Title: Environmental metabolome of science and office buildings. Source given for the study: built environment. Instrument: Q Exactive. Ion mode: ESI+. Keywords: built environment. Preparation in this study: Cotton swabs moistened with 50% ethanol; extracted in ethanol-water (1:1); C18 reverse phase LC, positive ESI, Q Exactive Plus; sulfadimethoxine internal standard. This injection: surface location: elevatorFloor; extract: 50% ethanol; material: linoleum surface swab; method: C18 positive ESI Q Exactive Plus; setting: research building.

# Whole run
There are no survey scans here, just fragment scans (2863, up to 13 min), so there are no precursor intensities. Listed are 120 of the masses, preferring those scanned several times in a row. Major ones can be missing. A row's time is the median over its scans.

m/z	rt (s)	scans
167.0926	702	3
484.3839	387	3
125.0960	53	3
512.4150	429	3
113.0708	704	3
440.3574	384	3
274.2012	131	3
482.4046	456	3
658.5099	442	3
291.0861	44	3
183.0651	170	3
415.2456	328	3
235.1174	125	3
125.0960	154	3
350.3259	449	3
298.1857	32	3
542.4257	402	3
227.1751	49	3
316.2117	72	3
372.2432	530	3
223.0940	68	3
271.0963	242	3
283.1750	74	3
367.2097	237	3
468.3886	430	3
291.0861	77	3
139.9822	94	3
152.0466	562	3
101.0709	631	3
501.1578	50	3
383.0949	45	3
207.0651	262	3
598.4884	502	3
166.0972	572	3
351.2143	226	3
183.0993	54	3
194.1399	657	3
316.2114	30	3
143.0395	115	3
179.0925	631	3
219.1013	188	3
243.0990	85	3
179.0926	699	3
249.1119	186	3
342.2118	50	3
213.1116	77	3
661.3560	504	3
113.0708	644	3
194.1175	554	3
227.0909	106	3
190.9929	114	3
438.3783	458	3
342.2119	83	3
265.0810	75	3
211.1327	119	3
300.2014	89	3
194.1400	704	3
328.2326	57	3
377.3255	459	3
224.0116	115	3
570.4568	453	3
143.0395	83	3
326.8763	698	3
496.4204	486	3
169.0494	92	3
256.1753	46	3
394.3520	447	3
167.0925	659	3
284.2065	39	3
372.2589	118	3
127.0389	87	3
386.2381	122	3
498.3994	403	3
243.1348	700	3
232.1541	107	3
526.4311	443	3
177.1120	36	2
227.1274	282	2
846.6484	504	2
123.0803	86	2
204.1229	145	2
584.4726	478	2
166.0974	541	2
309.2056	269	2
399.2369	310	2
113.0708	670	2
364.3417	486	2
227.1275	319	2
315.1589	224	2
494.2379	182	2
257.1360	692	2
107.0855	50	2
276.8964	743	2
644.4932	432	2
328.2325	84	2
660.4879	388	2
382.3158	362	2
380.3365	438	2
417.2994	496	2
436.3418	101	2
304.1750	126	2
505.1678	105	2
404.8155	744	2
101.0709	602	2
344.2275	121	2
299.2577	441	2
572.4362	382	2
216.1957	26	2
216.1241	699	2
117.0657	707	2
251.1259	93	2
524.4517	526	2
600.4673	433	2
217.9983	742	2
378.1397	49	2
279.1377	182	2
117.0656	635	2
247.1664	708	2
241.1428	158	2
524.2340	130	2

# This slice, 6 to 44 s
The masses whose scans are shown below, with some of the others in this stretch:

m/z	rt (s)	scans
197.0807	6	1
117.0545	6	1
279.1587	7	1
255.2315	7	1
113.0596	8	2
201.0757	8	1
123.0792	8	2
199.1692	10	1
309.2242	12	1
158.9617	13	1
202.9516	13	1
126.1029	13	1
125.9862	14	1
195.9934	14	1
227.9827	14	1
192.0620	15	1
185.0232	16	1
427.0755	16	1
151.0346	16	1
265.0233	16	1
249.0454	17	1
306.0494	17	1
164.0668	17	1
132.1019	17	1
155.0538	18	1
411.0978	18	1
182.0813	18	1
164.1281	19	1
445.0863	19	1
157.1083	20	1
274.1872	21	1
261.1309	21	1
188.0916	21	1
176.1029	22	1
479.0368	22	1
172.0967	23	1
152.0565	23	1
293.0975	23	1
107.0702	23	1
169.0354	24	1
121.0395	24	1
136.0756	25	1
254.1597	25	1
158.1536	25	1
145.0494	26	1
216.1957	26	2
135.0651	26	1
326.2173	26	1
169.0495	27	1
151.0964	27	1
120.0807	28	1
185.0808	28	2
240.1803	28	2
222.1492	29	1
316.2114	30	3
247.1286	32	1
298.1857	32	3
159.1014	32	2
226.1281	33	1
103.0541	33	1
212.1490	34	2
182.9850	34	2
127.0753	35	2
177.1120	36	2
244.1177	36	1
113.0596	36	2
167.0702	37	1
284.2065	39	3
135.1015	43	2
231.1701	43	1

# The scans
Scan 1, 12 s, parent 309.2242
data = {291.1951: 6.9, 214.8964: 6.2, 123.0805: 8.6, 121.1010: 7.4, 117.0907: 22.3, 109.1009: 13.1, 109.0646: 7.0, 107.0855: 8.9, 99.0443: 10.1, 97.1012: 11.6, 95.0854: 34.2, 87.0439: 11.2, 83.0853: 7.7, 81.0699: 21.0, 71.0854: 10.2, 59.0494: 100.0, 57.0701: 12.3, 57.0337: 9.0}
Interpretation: Low-mass fragments fit 123.0805 C8H11O+, 121.1010 C9H13+, 109.1009 C8H13+, 109.0646 C7H9O+, 107.0855 C8H11+, 99.0443 C5H7O2+, 97.1012 C7H13+, 95.0854 C7H11+, 87.0439 C4H7O2+, 83.0853 C6H11+, 81.0699 C6H9+, 71.0854 C5H11+, 59.0494 C3H7O+, 57.0701 C4H9+, 57.0337 C3H5O+. Formula: undetermined. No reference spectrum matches.

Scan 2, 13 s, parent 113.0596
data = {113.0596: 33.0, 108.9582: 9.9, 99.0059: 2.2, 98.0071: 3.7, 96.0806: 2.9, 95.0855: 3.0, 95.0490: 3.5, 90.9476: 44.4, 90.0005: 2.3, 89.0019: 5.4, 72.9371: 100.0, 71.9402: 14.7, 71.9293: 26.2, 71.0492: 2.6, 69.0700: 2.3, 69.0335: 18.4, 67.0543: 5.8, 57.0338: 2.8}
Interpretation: The ion is C6H9O2+. This scan alone may not settle the call. Much of the strong signal is not assigned to this ion.

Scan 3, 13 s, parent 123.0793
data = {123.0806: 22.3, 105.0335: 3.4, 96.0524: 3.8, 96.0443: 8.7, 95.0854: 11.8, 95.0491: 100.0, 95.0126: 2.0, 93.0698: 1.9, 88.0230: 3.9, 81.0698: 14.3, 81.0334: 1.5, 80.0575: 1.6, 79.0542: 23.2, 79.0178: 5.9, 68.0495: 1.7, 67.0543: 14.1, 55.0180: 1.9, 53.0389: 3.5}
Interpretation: Ion C8H11O+, likely [M+H]+ of C8H10O; structure open.
Assigned peaks: 67.0543 = C5H7+; 79.0178 = C5H3O+; 79.0542 = C6H7+; 81.0698 = C6H9+; 95.0491 = C6H7O+; 95.0854 = C7H11+; 123.0806 = C8H11O+ (precursor)

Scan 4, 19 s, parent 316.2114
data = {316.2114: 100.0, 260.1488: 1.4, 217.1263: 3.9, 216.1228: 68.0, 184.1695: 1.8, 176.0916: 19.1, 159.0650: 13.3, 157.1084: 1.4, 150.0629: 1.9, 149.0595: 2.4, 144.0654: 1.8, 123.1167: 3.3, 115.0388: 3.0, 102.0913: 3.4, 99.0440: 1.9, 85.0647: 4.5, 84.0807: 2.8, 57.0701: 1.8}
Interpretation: [M+H]+ of C16H29NO5; best candidate, uncertain: COC(=O)CCC(=O)OCCN1C(C)(C)CC(O)CC1(C)C.
Chance of each structure for C16H29NO5 [M+H]+: COC(=O)CCC(=O)OCCN1C(C)(C)CC(O)CC1(C)C, p=0.65; C=C(CC(=O)OC)OOCCN1C(C)(C)CC(O)CC1(C)C, p=0.06; COC(=O)CCC(=O)OCCN1C(C)(C)CCC(O)C1(C)C, p=0.03; not listed, p=0.26
Assigned peaks: 84.0807 = C5H10N+; 85.0647 = C5H9O+; 102.0913 = C5H12NO+; 115.0388 = C5H7O3+; 123.1167 = C9H15+; 159.0650 = C7H11O4+; 176.0916 = C7H14NO4+; 216.1228 = C10H18NO4+; 316.2114 = C16H30NO5+ (precursor)

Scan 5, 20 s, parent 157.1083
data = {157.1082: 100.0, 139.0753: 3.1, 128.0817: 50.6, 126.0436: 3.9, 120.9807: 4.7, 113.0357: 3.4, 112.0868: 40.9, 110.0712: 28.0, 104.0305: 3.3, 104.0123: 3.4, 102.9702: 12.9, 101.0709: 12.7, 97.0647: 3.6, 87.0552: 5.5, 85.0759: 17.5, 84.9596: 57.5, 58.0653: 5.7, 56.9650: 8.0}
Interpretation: Best ion formula, uncertain: C6H13N4O+.
Chance of each structure for C6H12N4O [M+H]+: 1,3,5,7-tetrazatricyclo[3.3.1.13,7]decan-2-ol, OC1N2CN3CN(C2)CN1C3, p=0.20; 1-oxido-3,5,7-triaza-1-azoniatricyclo[3.3.1.13,7]decane, [O-][N+]12CN3CN(CN(C3)C1)C2 (in silico), p=0.04; not listed, p=0.76
Assigned peaks: 58.0653 = C3H8N+; 85.0759 = C4H9N2+; 87.0552 = C3H7N2O+; 101.0709 = C4H9N2O+; 110.0712 = C5H8N3+; 112.0868 = C5H10N3+; 128.0817 = C5H10N3O+; 157.1082 = C6H13N4O+ (precursor)

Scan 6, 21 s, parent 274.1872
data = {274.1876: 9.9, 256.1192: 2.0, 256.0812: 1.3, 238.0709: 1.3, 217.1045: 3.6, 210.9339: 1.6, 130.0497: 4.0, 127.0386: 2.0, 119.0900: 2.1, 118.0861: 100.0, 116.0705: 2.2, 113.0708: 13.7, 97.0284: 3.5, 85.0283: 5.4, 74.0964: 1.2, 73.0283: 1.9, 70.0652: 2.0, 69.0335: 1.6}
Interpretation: Low-mass fragments fit 113.0708 C5H9N2O+. Tentative formulas, best first: C11H24N5O3+ 0.38. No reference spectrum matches.

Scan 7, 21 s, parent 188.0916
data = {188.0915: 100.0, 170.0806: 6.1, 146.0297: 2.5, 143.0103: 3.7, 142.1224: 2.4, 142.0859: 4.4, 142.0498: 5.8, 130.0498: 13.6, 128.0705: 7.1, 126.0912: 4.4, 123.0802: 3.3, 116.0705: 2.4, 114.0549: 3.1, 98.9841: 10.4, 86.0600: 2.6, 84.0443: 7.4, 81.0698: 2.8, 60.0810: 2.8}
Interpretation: Ion C8H14NO4+, likely [M+H]+ of C8H13NO4; structure open.
Assigned peaks: 60.0810 = C3H10N+; 81.0698 = C6H9+; 84.0443 = C4H6NO+; 86.0600 = C4H8NO+; 114.0549 = C5H8NO2+; 116.0705 = C5H10NO2+; 126.0912 = C7H12NO+; 128.0705 = C6H10NO2+; 130.0498 = C5H8NO3+; 142.0498 = C6H8NO3+; 142.0859 = C7H12NO2+; 170.0806 = C8H12NO3+; 188.0915 = C8H14NO4+ (precursor)

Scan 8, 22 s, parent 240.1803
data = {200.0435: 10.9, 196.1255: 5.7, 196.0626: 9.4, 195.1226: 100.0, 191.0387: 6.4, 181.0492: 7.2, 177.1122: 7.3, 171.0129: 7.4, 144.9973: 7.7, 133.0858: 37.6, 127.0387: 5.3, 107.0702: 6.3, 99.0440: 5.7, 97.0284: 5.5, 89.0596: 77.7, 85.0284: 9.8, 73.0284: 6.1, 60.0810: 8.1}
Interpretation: [M+NH4]+ of C10H22O5; best candidate, uncertain: 3,6,9,12-Tetraoxatetradecan-1-ol, CCOCCOCCOCCOCCO. Likely class: Organooxygen compounds.
Chance of each structure for C10H22O5 [M+NH4]+: 3,6,9,12-Tetraoxatetradecan-1-ol, CCOCCOCCOCCOCCO, p=0.70; not listed, p=0.30
Assigned peaks: 73.0284 = C3H5O2+; 85.0284 = C4H5O2+; 89.0596 = C4H9O2+; 97.0284 = C5H5O2+; 99.0440 = C5H7O2+; 107.0702 = C4H11O3+; 177.1122 = C8H17O4+; 195.1226 = C8H19O5+

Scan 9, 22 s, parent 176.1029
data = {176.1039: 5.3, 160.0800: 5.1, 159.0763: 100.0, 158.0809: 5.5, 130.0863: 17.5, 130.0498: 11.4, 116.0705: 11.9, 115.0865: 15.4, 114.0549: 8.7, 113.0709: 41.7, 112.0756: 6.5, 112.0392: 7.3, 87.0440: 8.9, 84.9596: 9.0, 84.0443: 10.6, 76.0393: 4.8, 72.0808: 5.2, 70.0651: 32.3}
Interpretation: Formula C6H13N3O3, ion [M+H]+. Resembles Citrulline (NC(=O)NCCCC(N)C(=O)O) but not peak for peak; possibly an isomer. (Organic acids and derivatives / Carboxylic acids and derivatives).
Assigned peaks: 70.0651 = C4H8N+; 113.0709 = C5H9N2O+; 114.0549 = C5H8NO2+; 115.0865 = C5H11N2O+; 116.0705 = C5H10NO2+; 159.0763 = C6H11N2O3+; 176.1039 = C6H14N3O3+ (precursor)

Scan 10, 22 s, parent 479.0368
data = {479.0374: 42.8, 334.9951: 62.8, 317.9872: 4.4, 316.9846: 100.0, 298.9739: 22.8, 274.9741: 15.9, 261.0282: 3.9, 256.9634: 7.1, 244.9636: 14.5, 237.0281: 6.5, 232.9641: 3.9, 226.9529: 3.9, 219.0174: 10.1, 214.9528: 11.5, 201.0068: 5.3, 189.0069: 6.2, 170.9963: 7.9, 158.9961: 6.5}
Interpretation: Mass differences fit C6H10O5 to 316.9846, C6H12O6 to 298.9739. Formula: undetermined. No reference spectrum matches.

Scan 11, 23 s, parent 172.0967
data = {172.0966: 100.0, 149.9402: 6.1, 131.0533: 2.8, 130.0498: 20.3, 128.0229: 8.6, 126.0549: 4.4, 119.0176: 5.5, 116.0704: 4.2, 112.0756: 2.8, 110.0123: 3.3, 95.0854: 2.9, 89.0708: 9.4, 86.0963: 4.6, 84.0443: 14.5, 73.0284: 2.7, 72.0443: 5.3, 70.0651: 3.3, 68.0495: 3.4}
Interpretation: Ion C8H14NO3+, likely [M+H]+ of C8H13NO3; structure open.
Assigned peaks: 68.0495 = C4H6N+; 70.0651 = C4H8N+; 72.0443 = C3H6NO+; 73.0284 = C3H5O2+; 84.0443 = C4H6NO+; 86.0963 = C5H12N+; 95.0854 = C7H11+; 112.0756 = C6H10NO+; 116.0704 = C5H10NO2+; 126.0549 = C6H8NO2+; 130.0498 = C5H8NO3+; 172.0966 = C8H14NO3+ (precursor)

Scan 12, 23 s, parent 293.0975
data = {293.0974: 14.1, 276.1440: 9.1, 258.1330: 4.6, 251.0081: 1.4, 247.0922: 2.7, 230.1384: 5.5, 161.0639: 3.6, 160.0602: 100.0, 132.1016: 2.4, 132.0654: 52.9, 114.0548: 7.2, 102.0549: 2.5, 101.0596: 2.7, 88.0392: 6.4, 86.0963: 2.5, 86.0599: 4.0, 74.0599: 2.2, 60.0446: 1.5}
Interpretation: Putatively EDTA (C10H16N2O8, [M+H]+): O=C(O)CN(CCN(CC(=O)O)CC(=O)O)CC(=O)O. Belongs to Organic acids and derivatives > Carboxylic acids and derivatives.
Assigned peaks: 86.0599 = C4H8NO+; 88.0392 = C3H6NO2+; 102.0549 = C4H8NO2+; 114.0548 = C5H8NO2+; 132.0654 = C5H10NO3+; 132.1016 = C6H14NO2+; 160.0602 = C6H10NO4+; 247.0922 = C9H15N2O6+; 293.0974 = C10H17N2O8+ (precursor)

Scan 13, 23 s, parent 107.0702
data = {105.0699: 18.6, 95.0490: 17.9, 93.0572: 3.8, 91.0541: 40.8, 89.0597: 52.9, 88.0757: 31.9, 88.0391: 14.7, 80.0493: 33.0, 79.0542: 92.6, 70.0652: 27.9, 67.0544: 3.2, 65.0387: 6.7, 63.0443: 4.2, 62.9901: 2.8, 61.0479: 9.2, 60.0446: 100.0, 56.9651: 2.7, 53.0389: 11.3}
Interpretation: Mass differences fit H2O to 89.0597, 3 H2O to 53.0389. Low-mass fragments fit 89.0597 C4H9O2+, 70.0652 C4H8N+, 60.0446 C2H6NO+. Commonly read as 89.0597 (polyethylene glycol unit), 70.0652 (proline immonium), though other structures fit. Formula: undetermined. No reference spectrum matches.

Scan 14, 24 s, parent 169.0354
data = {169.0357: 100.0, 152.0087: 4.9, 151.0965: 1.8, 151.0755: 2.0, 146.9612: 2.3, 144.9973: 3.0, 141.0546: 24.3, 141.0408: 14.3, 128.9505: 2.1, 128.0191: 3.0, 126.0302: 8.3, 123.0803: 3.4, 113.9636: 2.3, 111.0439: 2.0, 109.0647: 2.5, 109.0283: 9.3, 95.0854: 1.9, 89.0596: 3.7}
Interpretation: Ion C5H5N4O3+, likely [M+H]+ of C5H4N4O3; structure open.

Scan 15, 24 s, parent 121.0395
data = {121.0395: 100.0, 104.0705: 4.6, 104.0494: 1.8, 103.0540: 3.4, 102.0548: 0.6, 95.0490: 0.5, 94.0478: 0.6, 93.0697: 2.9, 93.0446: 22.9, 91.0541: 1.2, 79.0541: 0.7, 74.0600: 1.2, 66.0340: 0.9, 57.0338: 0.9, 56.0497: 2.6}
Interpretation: The ion is C6H5N2O+. This scan alone may not settle the call.
Assigned peaks: 66.0340 = C4H4N+; 93.0446 = C5H5N2+; 121.0395 = C6H5N2O+ (precursor)

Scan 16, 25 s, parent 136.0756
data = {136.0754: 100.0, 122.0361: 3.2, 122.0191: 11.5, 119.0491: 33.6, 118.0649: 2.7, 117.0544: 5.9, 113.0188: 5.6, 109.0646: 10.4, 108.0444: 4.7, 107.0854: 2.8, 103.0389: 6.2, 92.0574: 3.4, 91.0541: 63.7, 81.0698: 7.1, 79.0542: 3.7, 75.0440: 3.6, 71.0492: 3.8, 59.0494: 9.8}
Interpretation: The ion is C8H10NO+.
Assigned peaks: 59.0494 = C3H7O+; 71.0492 = C4H7O+; 79.0542 = C6H7+; 81.0698 = C6H9+; 91.0541 = C7H7+; 108.0444 = C6H6NO+; 109.0646 = C7H9O+; 118.0649 = C8H8N+; 119.0491 = C8H7O+; 136.0754 = C8H10NO+ (precursor)

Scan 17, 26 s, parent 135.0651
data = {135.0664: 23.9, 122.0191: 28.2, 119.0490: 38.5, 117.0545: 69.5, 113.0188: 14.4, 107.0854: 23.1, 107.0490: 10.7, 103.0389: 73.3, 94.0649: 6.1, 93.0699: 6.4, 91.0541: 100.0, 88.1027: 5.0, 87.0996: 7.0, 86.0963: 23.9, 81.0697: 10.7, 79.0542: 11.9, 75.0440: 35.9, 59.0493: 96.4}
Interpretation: Mass differences fit H2O to 117.0545, CH4O to 103.0389, C2H4O2 to 75.0440. Low-mass fragments fit 117.0545 C5H9O3+, 103.0389 C4H7O3+, 81.0697 C6H9+, 75.0440 C3H7O2+, 59.0493 C3H7O+. Formula: undetermined. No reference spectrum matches.

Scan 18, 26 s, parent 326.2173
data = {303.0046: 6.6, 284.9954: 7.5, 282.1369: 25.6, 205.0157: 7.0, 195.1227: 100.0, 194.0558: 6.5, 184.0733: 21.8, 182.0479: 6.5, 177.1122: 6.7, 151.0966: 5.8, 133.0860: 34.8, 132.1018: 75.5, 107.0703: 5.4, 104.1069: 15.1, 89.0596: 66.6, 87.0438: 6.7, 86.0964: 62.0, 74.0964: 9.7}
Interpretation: Best ion formula, uncertain: C14H32NO7+. Another ion of the same compound would help confirm this.
Assigned peaks: 74.0964 = C4H12N+; 86.0964 = C5H12N+; 87.0438 = C4H7O2+; 89.0596 = C4H9O2+; 104.1069 = C5H14NO+; 107.0703 = C4H11O3+; 132.1018 = C6H14NO2+; 133.0860 = C6H13O3+; 151.0966 = C6H15O4+; 177.1122 = C8H17O4+; 195.1227 = C8H19O5+

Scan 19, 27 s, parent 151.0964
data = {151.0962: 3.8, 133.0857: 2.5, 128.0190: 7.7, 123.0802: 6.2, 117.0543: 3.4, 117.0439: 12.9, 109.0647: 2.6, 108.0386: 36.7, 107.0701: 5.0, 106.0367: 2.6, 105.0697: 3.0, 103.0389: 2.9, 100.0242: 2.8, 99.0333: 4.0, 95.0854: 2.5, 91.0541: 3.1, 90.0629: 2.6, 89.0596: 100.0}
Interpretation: Ion C6H15O4+, likely [M+H]+ of C6H14O4; structure open. Likely class: Organooxygen compounds.
Chance of each structure for C6H14O4 [M+H]+: Triethylene glycol, OCCOCCOCCO, p=0.38; not listed, p=0.62
Assigned peaks: 89.0596 = C4H9O2+; 107.0701 = C4H11O3+; 151.0962 = C6H15O4+ (precursor)

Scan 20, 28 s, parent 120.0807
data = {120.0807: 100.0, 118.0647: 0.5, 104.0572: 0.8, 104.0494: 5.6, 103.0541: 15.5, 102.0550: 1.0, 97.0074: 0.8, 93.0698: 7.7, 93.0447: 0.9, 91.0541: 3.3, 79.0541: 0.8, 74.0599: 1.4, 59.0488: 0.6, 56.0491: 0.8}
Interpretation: The ion is C8H10N+.
Assigned peaks: 56.0491 = C3H6N+; 79.0541 = C6H7+; 91.0541 = C7H7+; 93.0698 = C7H9+; 103.0541 = C8H7+; 104.0494 = C7H6N+; 120.0807 = C8H10N+ (precursor)

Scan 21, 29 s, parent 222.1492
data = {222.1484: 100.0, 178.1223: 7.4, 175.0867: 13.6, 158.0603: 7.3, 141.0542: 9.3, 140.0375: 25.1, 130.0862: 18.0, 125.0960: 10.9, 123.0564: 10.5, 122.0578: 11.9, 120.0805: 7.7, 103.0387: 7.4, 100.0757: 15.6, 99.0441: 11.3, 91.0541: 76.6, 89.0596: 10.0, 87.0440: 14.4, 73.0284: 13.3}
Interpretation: Best ion formula, uncertain: C13H20NO2+.
Assigned peaks: 73.0284 = C3H5O2+; 87.0440 = C4H7O2+; 91.0541 = C7H7+; 99.0441 = C5H7O2+; 100.0757 = C5H10NO+; 120.0805 = C8H10N+; 125.0960 = C8H13O+; 130.0862 = C6H12NO2+; 178.1223 = C11H16NO+; 222.1484 = C13H20NO2+ (precursor)

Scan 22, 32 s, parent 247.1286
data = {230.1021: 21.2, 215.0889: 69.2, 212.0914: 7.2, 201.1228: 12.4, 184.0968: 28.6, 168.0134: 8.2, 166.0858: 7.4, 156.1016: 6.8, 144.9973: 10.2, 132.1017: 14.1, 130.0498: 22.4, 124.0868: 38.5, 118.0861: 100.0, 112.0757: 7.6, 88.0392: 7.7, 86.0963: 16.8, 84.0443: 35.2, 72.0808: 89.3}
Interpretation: Ion C10H19N2O5+, likely [M+H]+ of C10H18N2O5; structure open. Likely class: Carboxylic acids and derivatives.
Chance of each structure for C10H18N2O5 [M+H]+: gamma-glutamylvaline, CC(C)C(NC(=O)CCC(N)C(=O)O)C(=O)O, p=0.20; 2-amino-5-[[(1S)-1-carboxybutyl]amino]-5-oxopentanoic acid, CCCC(NC(=O)CCC(N)C(=O)O)C(=O)O, p=0.08; not listed, p=0.72
Assigned peaks: 72.0808 = C4H10N+; 84.0443 = C4H6NO+; 86.0963 = C5H12N+; 88.0392 = C3H6NO2+; 112.0757 = C6H10NO+; 118.0861 = C5H12NO2+; 130.0498 = C5H8NO3+; 132.1017 = C6H14NO2+; 156.1016 = C8H14NO2+; 166.0858 = C9H12NO2+; 184.0968 = C9H14NO3+; 201.1228 = C9H17N2O3+; 212.0914 = C10H14NO4+; 230.1021 = C10H16NO5+

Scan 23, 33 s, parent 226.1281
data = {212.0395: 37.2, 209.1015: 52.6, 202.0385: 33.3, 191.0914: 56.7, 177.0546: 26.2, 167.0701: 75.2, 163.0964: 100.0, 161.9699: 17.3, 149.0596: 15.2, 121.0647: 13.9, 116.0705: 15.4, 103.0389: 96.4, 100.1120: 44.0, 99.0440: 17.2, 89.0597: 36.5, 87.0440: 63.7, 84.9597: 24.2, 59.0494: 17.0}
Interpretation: The ion is C8H20NO6+.
Assigned peaks: 59.0494 = C3H7O+; 87.0440 = C4H7O2+; 89.0597 = C4H9O2+; 99.0440 = C5H7O2+; 103.0389 = C4H7O3+; 163.0964 = C7H15O4+; 191.0914 = C8H15O5+; 209.1015 = C8H17O6+

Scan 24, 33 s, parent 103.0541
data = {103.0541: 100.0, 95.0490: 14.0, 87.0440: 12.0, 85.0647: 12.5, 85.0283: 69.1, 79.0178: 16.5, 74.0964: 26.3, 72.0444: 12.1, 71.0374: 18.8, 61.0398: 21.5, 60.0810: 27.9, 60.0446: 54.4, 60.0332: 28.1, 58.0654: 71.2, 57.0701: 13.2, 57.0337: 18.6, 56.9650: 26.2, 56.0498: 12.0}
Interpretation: Best ion formula, uncertain: C8H7+. This spectrum alone may not be enough to confirm it.

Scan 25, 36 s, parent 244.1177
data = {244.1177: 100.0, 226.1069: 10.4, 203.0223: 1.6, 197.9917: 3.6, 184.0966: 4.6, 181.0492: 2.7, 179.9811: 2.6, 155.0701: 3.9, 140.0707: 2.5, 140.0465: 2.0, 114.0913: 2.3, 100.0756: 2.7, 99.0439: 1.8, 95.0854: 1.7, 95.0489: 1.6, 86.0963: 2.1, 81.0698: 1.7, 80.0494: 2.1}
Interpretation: The ion is C11H18NO5+.
Assigned peaks: 80.0494 = C5H6N+; 81.0698 = C6H9+; 86.0963 = C5H12N+; 95.0489 = C6H7O+; 95.0854 = C7H11+; 99.0439 = C5H7O2+; 100.0756 = C5H10NO+; 114.0913 = C6H12NO+; 140.0465 = C7H8O3+•; 140.0707 = C7H10NO2+; 155.0701 = C8H11O3+; 181.0492 = C9H9O4+; 184.0966 = C9H14NO3+; 226.1069 = C11H16NO4+; 244.1177 = C11H18NO5+ (precursor)

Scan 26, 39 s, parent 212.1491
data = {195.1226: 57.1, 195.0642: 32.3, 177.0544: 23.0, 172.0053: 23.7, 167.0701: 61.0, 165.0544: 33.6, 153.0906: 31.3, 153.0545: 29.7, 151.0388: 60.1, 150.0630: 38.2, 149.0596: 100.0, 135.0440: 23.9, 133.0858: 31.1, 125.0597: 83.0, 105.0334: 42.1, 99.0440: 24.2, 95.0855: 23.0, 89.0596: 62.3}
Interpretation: Ion C8H22NO5+, likely [M+NH4]+ of C8H18O5; structure open. Much of the strong signal is not assigned to this ion.

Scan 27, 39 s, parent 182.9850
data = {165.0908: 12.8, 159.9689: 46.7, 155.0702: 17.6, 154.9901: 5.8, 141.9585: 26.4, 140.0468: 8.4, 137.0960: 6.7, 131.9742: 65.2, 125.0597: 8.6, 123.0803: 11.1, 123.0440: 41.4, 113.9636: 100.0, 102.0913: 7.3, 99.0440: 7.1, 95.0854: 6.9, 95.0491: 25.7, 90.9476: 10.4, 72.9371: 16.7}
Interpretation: Reads as iron adduct ion (FeC5H7N2O2+).

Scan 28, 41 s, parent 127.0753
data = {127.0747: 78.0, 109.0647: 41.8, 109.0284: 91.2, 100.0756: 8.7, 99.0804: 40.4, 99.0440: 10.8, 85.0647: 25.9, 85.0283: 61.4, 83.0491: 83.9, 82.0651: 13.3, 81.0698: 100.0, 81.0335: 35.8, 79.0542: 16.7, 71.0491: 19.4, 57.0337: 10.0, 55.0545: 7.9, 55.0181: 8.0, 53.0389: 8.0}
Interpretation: Ion C7H11O2+, likely [M+H]+ of C7H10O2; structure open.
Assigned peaks: 53.0389 = C4H5+; 55.0181 = C3H3O+; 55.0545 = C4H7+; 57.0337 = C3H5O+; 71.0491 = C4H7O+; 79.0542 = C6H7+; 81.0335 = C5H5O+; 81.0698 = C6H9+; 83.0491 = C5H7O+; 85.0283 = C4H5O2+; 85.0647 = C5H9O+; 99.0440 = C5H7O2+; 99.0804 = C6H11O+; 109.0647 = C7H9O+; 127.0747 = C7H11O2+ (precursor)

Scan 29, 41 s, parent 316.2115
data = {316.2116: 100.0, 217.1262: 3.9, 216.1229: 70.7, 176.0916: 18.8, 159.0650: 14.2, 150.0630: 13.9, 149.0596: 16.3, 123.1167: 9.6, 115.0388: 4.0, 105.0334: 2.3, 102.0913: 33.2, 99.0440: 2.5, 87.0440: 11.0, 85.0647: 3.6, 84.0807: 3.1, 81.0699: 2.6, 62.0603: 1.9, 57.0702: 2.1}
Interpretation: [M+H]+ of C16H29NO5; best candidate, uncertain: COC(=O)CCC(=O)OCCN1C(C)(C)CC(O)CC1(C)C.
Chance of each structure for C16H29NO5 [M+H]+: COC(=O)CCC(=O)OCCN1C(C)(C)CC(O)CC1(C)C, p=0.62; C=C(CC(=O)OC)OOCCN1C(C)(C)CC(O)CC1(C)C, p=0.06; COC(=O)CCC(=O)OCCN1C(C)(C)CCC(O)C1(C)C, p=0.03; not listed, p=0.29
Assigned peaks: 84.0807 = C5H10N+; 85.0647 = C5H9O+; 87.0440 = C4H7O2+; 102.0913 = C5H12NO+; 115.0388 = C5H7O3+; 123.1167 = C9H15+; 149.0596 = C9H9O2+; 159.0650 = C7H11O4+; 176.0916 = C7H14NO4+; 216.1229 = C10H18NO4+; 316.2116 = C16H30NO5+ (precursor)

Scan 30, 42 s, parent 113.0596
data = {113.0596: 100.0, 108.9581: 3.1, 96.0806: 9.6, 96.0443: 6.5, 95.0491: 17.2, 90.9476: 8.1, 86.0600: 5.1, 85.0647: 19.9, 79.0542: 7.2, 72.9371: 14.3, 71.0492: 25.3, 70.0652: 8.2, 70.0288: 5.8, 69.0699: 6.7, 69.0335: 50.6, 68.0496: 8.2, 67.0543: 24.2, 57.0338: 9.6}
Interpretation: Mass differences fit H2O to 95.0491, CO to 85.0647, C2H2O to 71.0492, CH2O2 to 67.0543. Low-mass fragments fit 95.0491 C6H7O+, 85.0647 C5H9O+, 79.0542 C6H7+, 71.0492 C4H7O+, 70.0288 C3H4NO+, 69.0699 C5H9+, 69.0335 C4H5O+, 68.0496 C4H6N+, 67.0543 C5H7+, 57.0338 C3H5O+. Formula: undetermined. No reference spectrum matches.

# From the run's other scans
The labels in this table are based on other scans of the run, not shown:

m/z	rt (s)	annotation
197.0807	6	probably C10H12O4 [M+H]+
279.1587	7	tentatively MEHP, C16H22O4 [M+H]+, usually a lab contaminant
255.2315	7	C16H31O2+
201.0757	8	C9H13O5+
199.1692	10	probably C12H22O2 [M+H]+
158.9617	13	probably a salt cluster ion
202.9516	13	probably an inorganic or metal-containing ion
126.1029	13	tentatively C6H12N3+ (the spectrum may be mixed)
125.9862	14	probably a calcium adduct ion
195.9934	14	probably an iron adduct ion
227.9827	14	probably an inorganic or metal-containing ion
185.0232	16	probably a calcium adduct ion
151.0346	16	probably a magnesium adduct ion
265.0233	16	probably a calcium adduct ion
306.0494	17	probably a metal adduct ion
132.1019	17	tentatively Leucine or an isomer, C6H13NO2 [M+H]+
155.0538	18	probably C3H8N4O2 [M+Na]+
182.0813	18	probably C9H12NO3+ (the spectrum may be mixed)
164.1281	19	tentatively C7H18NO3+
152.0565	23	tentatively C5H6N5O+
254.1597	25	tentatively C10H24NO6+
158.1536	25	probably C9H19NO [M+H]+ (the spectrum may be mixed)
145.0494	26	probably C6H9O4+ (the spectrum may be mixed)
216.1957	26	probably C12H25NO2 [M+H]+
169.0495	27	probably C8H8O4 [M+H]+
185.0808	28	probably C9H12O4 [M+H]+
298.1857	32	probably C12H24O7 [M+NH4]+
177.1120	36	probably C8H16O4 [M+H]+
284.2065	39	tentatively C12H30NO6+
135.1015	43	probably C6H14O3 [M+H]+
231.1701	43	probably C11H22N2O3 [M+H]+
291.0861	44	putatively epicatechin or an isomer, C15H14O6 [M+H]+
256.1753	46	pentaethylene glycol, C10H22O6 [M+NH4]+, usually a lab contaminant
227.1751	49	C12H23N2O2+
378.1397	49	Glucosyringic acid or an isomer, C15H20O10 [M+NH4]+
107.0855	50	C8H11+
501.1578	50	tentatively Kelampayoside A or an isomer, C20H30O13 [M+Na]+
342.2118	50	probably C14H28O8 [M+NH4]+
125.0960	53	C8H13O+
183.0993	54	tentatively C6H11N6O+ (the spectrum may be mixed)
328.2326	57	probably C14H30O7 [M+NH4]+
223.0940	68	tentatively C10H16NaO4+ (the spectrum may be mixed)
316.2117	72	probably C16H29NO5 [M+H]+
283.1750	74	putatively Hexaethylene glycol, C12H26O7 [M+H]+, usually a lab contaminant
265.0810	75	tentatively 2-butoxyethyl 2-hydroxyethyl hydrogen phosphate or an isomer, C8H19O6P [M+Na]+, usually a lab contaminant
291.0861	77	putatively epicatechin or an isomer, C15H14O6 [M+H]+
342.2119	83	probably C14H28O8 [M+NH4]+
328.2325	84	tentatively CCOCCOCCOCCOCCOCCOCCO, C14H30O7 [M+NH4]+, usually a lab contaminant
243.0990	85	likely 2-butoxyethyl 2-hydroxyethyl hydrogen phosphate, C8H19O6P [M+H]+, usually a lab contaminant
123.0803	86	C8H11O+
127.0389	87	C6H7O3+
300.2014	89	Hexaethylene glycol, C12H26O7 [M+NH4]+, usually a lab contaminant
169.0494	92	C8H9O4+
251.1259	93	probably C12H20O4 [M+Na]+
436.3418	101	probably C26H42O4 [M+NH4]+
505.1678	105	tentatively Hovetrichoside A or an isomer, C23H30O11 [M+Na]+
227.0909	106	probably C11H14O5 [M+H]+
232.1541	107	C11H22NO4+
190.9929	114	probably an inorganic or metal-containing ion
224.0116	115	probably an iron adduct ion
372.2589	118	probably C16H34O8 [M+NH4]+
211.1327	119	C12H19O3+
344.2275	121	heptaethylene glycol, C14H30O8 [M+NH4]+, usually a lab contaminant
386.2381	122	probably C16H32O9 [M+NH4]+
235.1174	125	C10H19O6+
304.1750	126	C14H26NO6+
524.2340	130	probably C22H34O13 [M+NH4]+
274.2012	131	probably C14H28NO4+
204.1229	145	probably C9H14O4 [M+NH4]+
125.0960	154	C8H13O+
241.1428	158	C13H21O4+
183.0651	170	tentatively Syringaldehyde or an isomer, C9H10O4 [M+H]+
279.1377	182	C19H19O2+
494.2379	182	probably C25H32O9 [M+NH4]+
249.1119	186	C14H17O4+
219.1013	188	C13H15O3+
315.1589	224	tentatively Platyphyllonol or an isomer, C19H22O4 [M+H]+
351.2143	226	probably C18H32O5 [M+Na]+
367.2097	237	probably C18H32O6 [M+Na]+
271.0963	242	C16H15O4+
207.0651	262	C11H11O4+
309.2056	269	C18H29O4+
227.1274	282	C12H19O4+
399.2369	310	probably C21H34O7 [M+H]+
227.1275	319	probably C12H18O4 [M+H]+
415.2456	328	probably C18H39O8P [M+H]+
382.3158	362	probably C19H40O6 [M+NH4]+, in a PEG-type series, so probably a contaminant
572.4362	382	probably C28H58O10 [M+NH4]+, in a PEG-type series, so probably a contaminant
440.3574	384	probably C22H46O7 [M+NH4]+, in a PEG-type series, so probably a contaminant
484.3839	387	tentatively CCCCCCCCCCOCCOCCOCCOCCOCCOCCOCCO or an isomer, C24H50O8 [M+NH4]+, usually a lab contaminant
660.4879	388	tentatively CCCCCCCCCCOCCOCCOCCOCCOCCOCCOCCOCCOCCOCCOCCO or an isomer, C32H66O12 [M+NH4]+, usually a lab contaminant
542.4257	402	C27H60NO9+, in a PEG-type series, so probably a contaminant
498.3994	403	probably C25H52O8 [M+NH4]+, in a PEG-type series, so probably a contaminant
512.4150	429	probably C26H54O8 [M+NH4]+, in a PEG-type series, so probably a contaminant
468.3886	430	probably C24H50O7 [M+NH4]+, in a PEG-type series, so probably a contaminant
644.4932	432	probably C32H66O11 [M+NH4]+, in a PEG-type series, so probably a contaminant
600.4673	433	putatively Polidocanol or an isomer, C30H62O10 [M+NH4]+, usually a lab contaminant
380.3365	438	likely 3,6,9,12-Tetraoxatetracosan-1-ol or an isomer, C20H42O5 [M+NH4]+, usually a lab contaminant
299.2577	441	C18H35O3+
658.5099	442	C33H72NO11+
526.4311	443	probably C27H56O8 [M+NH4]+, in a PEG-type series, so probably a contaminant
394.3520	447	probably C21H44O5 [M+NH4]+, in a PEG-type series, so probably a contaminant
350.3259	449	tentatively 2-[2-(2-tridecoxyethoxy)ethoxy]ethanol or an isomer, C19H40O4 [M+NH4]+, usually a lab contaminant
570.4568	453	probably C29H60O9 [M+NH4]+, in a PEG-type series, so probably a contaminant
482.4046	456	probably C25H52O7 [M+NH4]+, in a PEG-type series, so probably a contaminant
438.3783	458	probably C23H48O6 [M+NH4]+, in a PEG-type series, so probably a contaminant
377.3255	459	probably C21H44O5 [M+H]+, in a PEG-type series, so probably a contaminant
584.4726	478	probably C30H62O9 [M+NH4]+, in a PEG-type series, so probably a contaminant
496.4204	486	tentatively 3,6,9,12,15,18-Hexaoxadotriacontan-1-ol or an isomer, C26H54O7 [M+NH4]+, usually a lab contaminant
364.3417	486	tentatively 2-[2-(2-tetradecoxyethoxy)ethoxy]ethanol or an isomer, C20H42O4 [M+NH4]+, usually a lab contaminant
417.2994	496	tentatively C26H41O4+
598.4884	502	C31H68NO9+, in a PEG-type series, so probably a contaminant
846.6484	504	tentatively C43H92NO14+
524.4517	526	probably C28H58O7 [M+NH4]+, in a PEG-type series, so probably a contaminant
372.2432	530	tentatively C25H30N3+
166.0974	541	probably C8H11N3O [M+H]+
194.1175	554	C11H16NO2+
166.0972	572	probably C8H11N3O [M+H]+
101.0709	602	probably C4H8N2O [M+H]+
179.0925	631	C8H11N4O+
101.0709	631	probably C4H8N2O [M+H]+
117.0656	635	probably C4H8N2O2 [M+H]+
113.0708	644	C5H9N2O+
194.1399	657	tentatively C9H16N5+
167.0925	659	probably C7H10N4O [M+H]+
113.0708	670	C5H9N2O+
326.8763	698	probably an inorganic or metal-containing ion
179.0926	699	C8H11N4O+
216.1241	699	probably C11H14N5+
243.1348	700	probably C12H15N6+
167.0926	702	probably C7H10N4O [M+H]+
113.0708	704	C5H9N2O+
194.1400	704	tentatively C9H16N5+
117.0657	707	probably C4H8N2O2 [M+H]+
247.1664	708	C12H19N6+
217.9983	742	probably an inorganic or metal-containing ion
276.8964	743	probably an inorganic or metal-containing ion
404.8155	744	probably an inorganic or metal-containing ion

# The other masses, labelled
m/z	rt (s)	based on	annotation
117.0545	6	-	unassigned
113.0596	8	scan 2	probably C6H9O2+ (the spectrum may be mixed)
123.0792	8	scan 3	probably C8H10O [M+H]+
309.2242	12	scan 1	unassigned
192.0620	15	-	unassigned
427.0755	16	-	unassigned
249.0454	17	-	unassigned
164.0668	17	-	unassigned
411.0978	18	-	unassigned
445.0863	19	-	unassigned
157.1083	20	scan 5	tentatively C6H13N4O+
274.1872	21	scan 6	unassigned
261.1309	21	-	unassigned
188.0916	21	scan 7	probably C8H13NO4 [M+H]+
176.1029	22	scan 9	tentatively Citrulline or an isomer, C6H13N3O3 [M+H]+
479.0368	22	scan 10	unassigned
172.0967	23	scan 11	probably C8H13NO3 [M+H]+
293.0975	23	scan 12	putatively EDTA, C10H16N2O8 [M+H]+, usually a lab contaminant
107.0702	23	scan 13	unassigned
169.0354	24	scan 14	probably C5H4N4O3 [M+H]+
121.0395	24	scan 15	probably C6H5N2O+
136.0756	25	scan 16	C8H10NO+
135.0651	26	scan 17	unassigned
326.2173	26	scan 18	tentatively C14H32NO7+
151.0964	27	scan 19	probably C6H14O4 [M+H]+
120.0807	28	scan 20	C8H10N+
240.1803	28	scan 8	tentatively 3,6,9,12-Tetraoxatetradecan-1-ol, C10H22O5 [M+NH4]+, usually a lab contaminant
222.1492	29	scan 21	tentatively C13H20NO2+
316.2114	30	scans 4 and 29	tentatively COC(=O)CCC(=O)OCCN1C(C)(C)CC(O)CC1(C)C, C16H29NO5 [M+H]+, usually a lab contaminant
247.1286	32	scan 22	probably C10H18N2O5 [M+H]+
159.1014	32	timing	probably [M+H-H2O]+ of the molecule that gives 177.1120 (C8H16O4)
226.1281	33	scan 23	C8H20NO6+
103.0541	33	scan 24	tentatively C8H7+
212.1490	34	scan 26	probably C8H18O5 [M+NH4]+ (the spectrum may be mixed)
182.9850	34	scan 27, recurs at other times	probably an iron adduct ion (perhaps background, or a peak's tail)
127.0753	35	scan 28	probably C7H10O2 [M+H]+
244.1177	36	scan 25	C11H18NO5+
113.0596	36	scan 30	unassigned
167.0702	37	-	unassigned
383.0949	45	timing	probably [M+Na]+ of the molecule that gives 378.1397 (Glucosyringic acid or an isomer)
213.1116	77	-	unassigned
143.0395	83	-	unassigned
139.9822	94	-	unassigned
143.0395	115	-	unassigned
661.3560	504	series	likely an ethoxylated polymer, in a series with steps of C2H4O
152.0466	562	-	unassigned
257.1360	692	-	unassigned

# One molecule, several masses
- At 36 s, 2 masses probably come from one molecule, C8H16O4: 177.1120 [M+H]+ and 159.1014 [M+H-H2O]+.
- At 49 s, 2 masses probably come from one molecule, Glucosyringic acid or an isomer (C15H20O10): 378.1397 [M+NH4]+ and 383.0949 [M+Na]+.